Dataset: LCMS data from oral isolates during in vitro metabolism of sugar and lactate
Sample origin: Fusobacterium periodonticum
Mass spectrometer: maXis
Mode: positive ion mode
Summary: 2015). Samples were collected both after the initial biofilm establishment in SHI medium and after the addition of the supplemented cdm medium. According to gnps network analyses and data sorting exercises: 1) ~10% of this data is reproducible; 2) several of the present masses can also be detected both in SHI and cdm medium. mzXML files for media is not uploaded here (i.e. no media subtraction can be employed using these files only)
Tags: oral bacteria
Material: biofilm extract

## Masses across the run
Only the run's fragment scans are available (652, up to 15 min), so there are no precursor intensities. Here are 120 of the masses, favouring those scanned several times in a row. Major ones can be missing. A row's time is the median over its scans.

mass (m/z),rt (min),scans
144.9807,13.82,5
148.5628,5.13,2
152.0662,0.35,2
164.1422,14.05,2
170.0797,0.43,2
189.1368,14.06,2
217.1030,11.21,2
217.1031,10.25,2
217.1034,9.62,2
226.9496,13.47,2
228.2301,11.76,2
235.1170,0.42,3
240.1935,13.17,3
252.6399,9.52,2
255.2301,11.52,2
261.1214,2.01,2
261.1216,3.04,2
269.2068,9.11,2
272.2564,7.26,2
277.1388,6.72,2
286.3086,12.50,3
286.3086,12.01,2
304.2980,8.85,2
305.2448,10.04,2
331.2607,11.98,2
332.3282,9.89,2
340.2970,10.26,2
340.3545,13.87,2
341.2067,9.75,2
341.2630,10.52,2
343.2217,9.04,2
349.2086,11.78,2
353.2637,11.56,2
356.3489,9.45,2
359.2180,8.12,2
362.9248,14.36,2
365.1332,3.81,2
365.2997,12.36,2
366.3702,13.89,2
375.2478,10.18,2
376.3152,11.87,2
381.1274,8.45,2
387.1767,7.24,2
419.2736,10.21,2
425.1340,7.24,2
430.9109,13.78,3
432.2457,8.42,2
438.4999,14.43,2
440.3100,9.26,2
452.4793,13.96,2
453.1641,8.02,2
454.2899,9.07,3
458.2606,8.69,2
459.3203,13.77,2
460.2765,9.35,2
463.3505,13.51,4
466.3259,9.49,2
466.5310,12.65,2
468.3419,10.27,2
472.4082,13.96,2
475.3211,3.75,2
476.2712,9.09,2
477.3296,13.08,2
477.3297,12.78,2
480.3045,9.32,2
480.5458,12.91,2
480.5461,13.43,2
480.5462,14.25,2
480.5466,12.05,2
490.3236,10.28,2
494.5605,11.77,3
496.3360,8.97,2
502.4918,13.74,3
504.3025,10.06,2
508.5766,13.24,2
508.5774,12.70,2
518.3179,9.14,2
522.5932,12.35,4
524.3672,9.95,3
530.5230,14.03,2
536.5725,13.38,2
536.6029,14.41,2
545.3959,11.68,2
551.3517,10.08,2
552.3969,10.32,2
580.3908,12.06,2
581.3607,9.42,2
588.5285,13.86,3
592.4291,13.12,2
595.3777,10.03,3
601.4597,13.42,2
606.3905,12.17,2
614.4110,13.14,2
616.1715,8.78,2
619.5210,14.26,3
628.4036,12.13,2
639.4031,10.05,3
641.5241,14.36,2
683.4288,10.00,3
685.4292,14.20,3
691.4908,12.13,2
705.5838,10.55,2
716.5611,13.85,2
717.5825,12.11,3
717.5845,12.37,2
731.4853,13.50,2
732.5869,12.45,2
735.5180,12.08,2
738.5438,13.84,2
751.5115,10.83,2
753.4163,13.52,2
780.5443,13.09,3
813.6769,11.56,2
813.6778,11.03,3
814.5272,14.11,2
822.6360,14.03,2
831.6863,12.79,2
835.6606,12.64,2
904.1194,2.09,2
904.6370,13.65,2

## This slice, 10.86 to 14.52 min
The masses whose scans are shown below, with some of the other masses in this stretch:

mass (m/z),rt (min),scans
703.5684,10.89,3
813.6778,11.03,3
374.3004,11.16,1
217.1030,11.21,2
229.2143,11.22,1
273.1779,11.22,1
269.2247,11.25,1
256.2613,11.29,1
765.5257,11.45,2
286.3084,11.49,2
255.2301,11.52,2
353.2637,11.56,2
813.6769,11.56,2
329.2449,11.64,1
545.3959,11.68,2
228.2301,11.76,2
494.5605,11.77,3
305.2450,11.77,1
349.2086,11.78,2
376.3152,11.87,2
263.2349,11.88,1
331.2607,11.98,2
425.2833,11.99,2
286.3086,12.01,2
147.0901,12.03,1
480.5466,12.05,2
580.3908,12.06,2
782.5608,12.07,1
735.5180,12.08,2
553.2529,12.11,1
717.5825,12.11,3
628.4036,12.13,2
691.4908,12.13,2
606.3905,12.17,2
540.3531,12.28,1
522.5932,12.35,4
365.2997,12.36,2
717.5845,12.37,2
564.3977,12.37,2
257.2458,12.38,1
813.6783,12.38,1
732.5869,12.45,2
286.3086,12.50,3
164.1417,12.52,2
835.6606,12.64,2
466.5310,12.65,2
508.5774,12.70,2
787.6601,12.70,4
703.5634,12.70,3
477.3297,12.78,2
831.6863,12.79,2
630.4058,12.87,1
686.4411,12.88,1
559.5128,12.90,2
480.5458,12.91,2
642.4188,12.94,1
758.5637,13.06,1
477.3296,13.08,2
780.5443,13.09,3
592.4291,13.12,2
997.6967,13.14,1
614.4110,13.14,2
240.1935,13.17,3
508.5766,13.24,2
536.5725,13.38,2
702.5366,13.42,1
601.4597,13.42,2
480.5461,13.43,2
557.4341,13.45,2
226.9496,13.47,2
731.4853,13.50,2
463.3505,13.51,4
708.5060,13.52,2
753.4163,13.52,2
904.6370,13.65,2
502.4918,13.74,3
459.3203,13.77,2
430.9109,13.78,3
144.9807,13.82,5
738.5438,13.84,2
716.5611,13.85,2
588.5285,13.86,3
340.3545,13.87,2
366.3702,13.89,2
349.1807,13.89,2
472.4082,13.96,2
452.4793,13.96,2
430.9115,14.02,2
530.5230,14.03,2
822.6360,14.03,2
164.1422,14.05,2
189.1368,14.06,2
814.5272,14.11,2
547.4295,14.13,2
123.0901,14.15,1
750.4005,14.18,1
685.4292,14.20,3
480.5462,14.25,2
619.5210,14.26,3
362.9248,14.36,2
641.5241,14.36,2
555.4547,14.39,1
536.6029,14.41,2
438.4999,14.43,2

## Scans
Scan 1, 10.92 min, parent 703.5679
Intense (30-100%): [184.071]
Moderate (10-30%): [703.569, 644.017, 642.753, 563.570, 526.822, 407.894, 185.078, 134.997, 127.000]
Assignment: Best ion formula, uncertain: C39H78N2O6P+. What was isolated is the M+2 isotope of that ion.

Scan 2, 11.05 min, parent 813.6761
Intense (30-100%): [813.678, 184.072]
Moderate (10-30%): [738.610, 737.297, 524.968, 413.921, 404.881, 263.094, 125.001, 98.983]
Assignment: Best ion formula, uncertain: C47H92N2O6P+. What was isolated is the M+2 isotope of that ion. (p = 0.51)

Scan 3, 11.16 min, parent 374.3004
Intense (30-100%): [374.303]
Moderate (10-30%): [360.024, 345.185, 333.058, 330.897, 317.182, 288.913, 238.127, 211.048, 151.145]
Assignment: Best ion formula, uncertain: C22H41NNaO2+. Another ion of the same compound would help confirm this. Much of the strong signal is not assigned to this ion.

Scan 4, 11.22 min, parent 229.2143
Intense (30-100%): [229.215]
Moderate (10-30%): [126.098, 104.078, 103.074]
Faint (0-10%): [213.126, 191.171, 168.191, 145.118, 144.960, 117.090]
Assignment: Ion formula C14H29O2+; adduct and structure open. This scan alone may not settle the call.

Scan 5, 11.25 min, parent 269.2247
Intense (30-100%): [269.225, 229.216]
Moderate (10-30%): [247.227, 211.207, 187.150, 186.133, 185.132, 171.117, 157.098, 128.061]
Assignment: Ion formula C20H29+; adduct and structure open. This scan alone may not settle the call. Much of the strong signal is not assigned to this ion.

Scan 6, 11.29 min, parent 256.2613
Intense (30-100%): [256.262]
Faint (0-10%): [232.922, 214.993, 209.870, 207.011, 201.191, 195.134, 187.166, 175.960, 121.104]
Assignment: Best ion formula, uncertain: C16H34NO+. This scan alone may not settle the call.

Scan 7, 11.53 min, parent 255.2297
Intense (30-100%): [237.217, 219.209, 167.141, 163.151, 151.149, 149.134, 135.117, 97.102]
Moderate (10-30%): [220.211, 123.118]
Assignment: Ion formula C16H31O2+; adduct and structure open. This scan alone may not settle the call.

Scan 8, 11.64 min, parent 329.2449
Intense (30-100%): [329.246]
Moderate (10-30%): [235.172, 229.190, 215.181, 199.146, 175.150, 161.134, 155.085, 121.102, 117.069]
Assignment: Ion formula C22H33O2+; adduct and structure open. This scan alone may not settle the call. Much of the strong signal is not assigned to this ion.

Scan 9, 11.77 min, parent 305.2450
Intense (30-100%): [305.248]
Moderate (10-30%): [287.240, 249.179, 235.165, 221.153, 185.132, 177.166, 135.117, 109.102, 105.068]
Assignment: Ion formula C20H33O2+; adduct and structure open. This scan alone may not settle the call.

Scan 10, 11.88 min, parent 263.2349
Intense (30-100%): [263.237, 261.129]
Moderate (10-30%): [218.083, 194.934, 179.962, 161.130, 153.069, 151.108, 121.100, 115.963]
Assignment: Ion formula C18H31O+; adduct and structure open. This scan alone may not settle the call. Much of the strong signal is not assigned to this ion.

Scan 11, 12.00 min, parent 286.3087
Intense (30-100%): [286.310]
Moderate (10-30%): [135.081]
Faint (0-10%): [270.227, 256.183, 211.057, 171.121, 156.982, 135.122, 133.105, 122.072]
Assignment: Best ion formula, uncertain: C18H40NO+. This scan alone may not settle the call.

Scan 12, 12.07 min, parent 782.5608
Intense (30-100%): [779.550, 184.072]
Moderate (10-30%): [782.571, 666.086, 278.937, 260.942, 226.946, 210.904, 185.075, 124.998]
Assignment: Best ion formula, uncertain: C42H82NNaO8P+. Another ion of the same compound would help confirm this. Much of the strong signal is not assigned to this ion.

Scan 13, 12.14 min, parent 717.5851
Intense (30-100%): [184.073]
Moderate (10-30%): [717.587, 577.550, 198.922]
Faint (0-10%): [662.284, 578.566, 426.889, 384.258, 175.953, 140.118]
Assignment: Tentatively the lipid SM 35:1;O2 (C40H81N2O6P, [M+H]+). This scan alone may not settle the call. (p = 0.58).
Peaks:
- m/z 184.073 C5H15NO4P+
- m/z 717.587 precursor

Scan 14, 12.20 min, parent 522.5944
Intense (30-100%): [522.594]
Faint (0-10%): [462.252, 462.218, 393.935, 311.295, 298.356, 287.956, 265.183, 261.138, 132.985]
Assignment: Best ion formula, uncertain: C36H76N+. This scan alone may not settle the call.

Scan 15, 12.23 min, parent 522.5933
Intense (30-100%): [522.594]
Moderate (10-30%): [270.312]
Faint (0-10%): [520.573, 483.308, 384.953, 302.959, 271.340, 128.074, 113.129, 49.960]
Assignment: Best ion formula, uncertain: C36H76N+. This scan alone may not settle the call.

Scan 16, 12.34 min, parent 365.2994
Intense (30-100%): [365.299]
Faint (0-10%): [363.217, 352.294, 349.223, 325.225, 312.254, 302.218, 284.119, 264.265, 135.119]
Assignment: Best ion formula, uncertain: C21H42NaO3+. Another ion of the same compound would help confirm this.

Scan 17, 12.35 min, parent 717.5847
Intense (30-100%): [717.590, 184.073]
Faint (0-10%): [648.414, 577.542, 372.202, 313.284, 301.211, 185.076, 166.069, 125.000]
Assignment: Ion C40H82N2O6P+, likely [M+H]+ of C40H81N2O6P; structure open. This scan alone may not settle the call. (p = 0.72).
Peaks:
- m/z 184.073 C5H15NO4P+
- m/z 717.590 precursor

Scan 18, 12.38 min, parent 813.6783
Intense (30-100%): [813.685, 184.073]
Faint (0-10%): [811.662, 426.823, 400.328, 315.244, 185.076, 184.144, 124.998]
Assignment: Ion C47H94N2O6P+, likely [M+H]+ of C47H93N2O6P; structure open. This scan alone may not settle the call. (p = 0.75).
Peaks:
- m/z 184.073 C5H15NO4P+
- m/z 813.685 precursor

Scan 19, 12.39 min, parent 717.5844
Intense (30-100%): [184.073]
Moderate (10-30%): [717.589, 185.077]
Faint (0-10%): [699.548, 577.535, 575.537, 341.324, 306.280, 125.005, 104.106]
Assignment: Best ion formula, uncertain: C40H82N2O6P+. This scan alone may not settle the call. (p = 0.74).
Peaks:
- m/z 104.106 C5H14NO+
- m/z 184.073 C5H15NO4P+
- m/z 306.280 C20H36NO+

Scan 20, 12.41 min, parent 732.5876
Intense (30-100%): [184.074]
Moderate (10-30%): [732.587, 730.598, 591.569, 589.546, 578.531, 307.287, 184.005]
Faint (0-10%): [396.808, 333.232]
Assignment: Best ion formula, uncertain: C41H83NO7P+. This scan alone may not settle the call. (p = 0.64).
Peaks:
- m/z 591.569 C39H75O3+
- m/z 732.587 precursor

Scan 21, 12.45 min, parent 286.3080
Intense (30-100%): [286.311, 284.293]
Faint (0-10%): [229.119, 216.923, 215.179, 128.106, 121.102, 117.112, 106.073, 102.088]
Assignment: Best ion formula, uncertain: C18H40NO+. This scan alone may not settle the call.

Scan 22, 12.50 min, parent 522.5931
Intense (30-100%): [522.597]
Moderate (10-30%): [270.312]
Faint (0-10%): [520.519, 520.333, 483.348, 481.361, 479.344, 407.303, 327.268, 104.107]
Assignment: Best ion formula, uncertain: C36H76N+. This scan alone may not settle the call.

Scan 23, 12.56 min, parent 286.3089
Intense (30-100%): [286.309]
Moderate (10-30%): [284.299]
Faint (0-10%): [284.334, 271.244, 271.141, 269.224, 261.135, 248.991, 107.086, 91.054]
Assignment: Best ion formula, uncertain: C18H40NO+. This scan alone may not settle the call.

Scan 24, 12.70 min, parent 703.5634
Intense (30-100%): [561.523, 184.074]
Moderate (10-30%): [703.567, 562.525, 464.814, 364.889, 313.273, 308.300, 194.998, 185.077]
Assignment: Unknown.

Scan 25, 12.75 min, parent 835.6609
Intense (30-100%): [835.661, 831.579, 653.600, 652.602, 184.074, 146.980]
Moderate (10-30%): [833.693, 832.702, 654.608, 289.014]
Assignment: Best ion formula, uncertain: C47H93N2NaO6P+. Another ion of the same compound would help confirm this. (p = 0.67)

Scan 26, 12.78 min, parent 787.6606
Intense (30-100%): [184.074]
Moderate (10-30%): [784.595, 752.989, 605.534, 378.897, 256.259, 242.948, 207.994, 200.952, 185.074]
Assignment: Best ion formula, uncertain: C45H90N2O6P+. What was isolated is the M+2 isotope of that ion.

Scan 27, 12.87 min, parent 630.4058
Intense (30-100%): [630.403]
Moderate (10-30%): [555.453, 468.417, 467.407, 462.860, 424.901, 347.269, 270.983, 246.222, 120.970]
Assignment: Tentatively the lipid PE 26:0 (C31H62NO8P, [M+Na]+). Another ion of the same compound would help confirm this. (p = 0.53).
Peaks:
- m/z 120.970 C2H2O4P+
- m/z 246.222 C17H28N+
- m/z 347.269 C19H40O3P+
- m/z 630.403 precursor

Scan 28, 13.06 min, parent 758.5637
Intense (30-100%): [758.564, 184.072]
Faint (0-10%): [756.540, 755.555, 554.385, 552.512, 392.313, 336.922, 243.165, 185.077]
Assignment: Tentatively the lipid PC 34:2 (C42H80NO8P, [M+H]+). This scan alone may not settle the call. (p = 0.50).
Peaks:
- m/z 184.072 C5H15NO4P+
- m/z 554.385 C27H57NO8P+
- m/z 758.564 precursor

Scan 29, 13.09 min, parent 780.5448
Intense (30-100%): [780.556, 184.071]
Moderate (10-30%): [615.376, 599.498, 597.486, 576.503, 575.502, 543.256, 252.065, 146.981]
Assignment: Elutes with scan 28, and the two masses fit one molecule, C42H80NO8P, as [M+H]+ there and [M+Na]+ here. That would make the ion C42H80NNaO8P+.
Peaks:
- m/z 146.981 C2H5NaO4P+
- m/z 780.556 precursor

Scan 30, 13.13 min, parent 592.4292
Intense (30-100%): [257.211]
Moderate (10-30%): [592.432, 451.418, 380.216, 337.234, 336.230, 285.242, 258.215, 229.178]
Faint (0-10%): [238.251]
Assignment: Ranked ion formulas (unconfirmed): C33H58N3O6+ 0.10.

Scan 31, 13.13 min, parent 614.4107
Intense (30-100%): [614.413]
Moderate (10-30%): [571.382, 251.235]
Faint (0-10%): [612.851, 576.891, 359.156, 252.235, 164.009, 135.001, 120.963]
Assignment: Unassigned.

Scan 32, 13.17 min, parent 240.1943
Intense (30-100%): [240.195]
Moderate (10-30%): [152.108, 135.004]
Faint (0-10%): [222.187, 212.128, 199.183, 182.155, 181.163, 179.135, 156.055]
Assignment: Best ion formula, uncertain: C14H26NO2+. This scan alone may not settle the call.

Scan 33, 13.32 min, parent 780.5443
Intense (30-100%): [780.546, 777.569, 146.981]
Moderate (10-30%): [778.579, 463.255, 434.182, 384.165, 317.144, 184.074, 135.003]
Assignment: This mass peaks at the same time as that of scan 28, and the two masses fit one molecule, C42H80NO8P, as [M+H]+ there and [M+Na]+ here. From this scan alone: Not annotated.

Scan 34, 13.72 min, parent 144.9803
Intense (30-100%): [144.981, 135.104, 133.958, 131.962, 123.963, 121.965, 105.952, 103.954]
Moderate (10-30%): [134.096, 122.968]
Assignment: Likely inorganic or metal-containing ion. (p = 0.80)

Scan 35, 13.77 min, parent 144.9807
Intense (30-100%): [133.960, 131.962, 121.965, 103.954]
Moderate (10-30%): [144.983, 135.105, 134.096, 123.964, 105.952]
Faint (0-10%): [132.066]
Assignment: Likely inorganic or metal-containing ion. (p = 0.80)

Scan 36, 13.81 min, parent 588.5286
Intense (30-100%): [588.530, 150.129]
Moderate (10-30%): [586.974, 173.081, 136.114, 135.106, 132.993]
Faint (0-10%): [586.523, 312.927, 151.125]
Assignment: Best ion formula, uncertain: C36H71NNaO3+. Another ion of the same compound would help confirm this.

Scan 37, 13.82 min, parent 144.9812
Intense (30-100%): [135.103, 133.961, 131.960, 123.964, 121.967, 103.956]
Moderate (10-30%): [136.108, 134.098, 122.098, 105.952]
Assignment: Likely inorganic or metal-containing ion. (p = 0.80)

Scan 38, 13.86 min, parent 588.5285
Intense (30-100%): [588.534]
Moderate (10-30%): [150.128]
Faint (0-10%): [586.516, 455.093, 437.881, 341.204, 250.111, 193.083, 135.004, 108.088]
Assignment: Best ion formula, uncertain: C36H71NNaO3+. Another ion of the same compound would help confirm this.

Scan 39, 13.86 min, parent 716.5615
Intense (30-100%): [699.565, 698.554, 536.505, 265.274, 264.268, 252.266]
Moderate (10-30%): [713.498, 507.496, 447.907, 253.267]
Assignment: Tentatively the lipid PC O-32:2 (C40H78NO7P, [M+H]+). (p = 0.58).
Peaks:
- m/z 252.266 C17H34N+
- m/z 264.268 C18H34N+
- m/z 507.496 C37H63+
- m/z 536.505 C34H66NO3+
- m/z 698.554 C40H77NO6P+ loss of H2O

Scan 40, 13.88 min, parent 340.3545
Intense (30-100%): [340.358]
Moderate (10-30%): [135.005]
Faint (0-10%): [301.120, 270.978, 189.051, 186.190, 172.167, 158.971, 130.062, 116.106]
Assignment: Best ion formula, uncertain: C22H46NO+. This scan alone may not settle the call.

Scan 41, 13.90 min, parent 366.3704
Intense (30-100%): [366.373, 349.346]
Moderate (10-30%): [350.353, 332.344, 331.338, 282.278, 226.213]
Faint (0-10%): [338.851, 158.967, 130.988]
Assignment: Ion formula C24H48NO+; adduct and structure open. This scan alone may not settle the call.

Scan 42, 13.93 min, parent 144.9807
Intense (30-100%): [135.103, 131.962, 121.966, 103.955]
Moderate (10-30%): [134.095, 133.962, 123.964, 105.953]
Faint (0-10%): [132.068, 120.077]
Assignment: Likely inorganic or metal-containing ion. (p = 0.80)

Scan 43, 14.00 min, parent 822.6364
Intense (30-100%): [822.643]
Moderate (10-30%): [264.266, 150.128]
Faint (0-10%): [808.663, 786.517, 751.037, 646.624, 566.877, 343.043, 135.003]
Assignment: Best ion formula, uncertain: C46H89NNaO9+. Another ion of the same compound would help confirm this.

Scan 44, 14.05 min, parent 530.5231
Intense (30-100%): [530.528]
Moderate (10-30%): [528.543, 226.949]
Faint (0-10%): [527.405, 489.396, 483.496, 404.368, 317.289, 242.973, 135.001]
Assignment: Best ion formula, uncertain: C34H69NNaO+. Another ion of the same compound would help confirm this.

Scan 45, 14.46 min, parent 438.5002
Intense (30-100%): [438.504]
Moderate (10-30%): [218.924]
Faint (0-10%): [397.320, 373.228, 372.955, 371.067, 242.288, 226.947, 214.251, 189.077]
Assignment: Best ion formula, uncertain: C30H64N+. This scan alone may not settle the call.

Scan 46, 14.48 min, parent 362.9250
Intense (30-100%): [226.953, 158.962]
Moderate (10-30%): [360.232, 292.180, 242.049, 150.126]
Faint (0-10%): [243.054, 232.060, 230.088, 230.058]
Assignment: Likely salt cluster ion. This scan alone may not settle the call. (p = 0.72)

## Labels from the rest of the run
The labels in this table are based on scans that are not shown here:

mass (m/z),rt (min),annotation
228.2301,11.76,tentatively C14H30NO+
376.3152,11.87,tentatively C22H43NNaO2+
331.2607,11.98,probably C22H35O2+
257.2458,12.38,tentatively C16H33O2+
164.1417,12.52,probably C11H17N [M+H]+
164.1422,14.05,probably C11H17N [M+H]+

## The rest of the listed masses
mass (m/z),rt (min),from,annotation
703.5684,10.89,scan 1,perhaps an isotope peak of C39H78N2O6P+
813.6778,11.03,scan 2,perhaps an isotope peak of C47H92N2O6P+
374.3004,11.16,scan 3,tentatively C22H41NNaO2+ (the spectrum may be mixed)
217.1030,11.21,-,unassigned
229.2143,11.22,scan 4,probably C14H29O2+
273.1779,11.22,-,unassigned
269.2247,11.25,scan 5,probably C20H29+ (the spectrum may be mixed)
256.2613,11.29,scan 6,tentatively C16H34NO+
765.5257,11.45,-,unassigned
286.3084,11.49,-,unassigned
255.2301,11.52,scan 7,probably C16H31O2+
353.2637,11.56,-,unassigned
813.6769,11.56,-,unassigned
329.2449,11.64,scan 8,probably C22H33O2+ (the spectrum may be mixed)
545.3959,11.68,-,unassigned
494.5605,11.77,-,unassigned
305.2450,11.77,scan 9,probably C20H33O2+
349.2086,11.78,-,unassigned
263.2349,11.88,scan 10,probably C18H31O+ (the spectrum may be mixed)
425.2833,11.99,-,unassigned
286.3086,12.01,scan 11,tentatively C18H40NO+
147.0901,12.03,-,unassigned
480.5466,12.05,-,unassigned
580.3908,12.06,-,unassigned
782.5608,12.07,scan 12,tentatively C42H82NNaO8P+ (the spectrum may be mixed)
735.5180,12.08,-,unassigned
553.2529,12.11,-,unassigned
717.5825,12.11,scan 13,"tentatively SM 35:1;O2, C40H81N2O6P [M+H]+"
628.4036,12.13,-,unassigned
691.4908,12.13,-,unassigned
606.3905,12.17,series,"probably a PEG-type polymer or detergent, in a series 44.026 Da apart in neutral mass"
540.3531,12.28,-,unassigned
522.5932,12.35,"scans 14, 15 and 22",tentatively C36H76N+
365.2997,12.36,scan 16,tentatively C21H42NaO3+
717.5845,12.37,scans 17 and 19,probably C40H81N2O6P [M+H]+
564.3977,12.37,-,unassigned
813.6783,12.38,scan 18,probably C47H93N2O6P [M+H]+
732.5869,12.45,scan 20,tentatively C41H83NO7P+
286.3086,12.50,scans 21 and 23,tentatively C18H40NO+
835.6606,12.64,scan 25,tentatively C47H93N2NaO6P+
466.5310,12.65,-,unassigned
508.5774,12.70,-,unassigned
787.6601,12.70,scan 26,perhaps an isotope peak of C45H90N2O6P+
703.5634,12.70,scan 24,unassigned
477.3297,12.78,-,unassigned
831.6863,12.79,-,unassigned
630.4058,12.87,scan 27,"tentatively PE 26:0, C31H62NO8P [M+Na]+"
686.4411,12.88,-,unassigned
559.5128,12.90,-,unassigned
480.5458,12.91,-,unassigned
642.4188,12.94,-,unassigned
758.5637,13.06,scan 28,"tentatively PC 34:2, C42H80NO8P [M+H]+"
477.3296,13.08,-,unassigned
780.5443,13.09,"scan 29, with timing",probably [M+Na]+ of the molecule that gives 758.5637 (tentatively PC 34:2)
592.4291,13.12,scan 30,unassigned
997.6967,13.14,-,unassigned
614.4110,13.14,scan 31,unassigned
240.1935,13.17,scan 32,tentatively C14H26NO2+
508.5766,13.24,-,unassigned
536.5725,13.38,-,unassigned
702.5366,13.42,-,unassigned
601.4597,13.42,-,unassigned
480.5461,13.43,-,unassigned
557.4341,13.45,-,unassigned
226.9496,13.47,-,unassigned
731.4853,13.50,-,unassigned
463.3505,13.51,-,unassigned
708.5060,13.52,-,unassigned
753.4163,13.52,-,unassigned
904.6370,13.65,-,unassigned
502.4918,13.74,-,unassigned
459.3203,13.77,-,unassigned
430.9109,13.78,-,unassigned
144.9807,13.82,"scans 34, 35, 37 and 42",probably an inorganic or metal-containing ion
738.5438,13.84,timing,probably [M+Na]+ of the molecule that gives 716.5611 (tentatively PC O-32:2)
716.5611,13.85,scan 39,"tentatively PC O-32:2, C40H78NO7P [M+H]+"
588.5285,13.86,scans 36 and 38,tentatively C36H71NNaO3+
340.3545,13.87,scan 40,tentatively C22H46NO+
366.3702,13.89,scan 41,probably C24H48NO+
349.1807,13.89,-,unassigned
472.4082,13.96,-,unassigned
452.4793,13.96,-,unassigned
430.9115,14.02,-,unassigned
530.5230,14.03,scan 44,tentatively C34H69NNaO+
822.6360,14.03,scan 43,tentatively C46H89NNaO9+
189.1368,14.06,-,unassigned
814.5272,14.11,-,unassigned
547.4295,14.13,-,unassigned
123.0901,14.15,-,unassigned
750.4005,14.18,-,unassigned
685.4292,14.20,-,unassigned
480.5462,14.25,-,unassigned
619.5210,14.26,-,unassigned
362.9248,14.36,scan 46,probably a salt cluster ion
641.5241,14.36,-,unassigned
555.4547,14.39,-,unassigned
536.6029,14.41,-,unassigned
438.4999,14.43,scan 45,tentatively C30H64N+

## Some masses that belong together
- At 13.06 min, 2 masses probably come from one molecule, tentatively PC 34:2 (C42H80NO8P): 758.5637 [M+H]+ and 780.5443 [M+Na]+.
- At 13.85 min, 2 masses probably come from one molecule, tentatively PC O-32:2 (C40H78NO7P): 716.5611 [M+H]+ and 738.5438 [M+Na]+.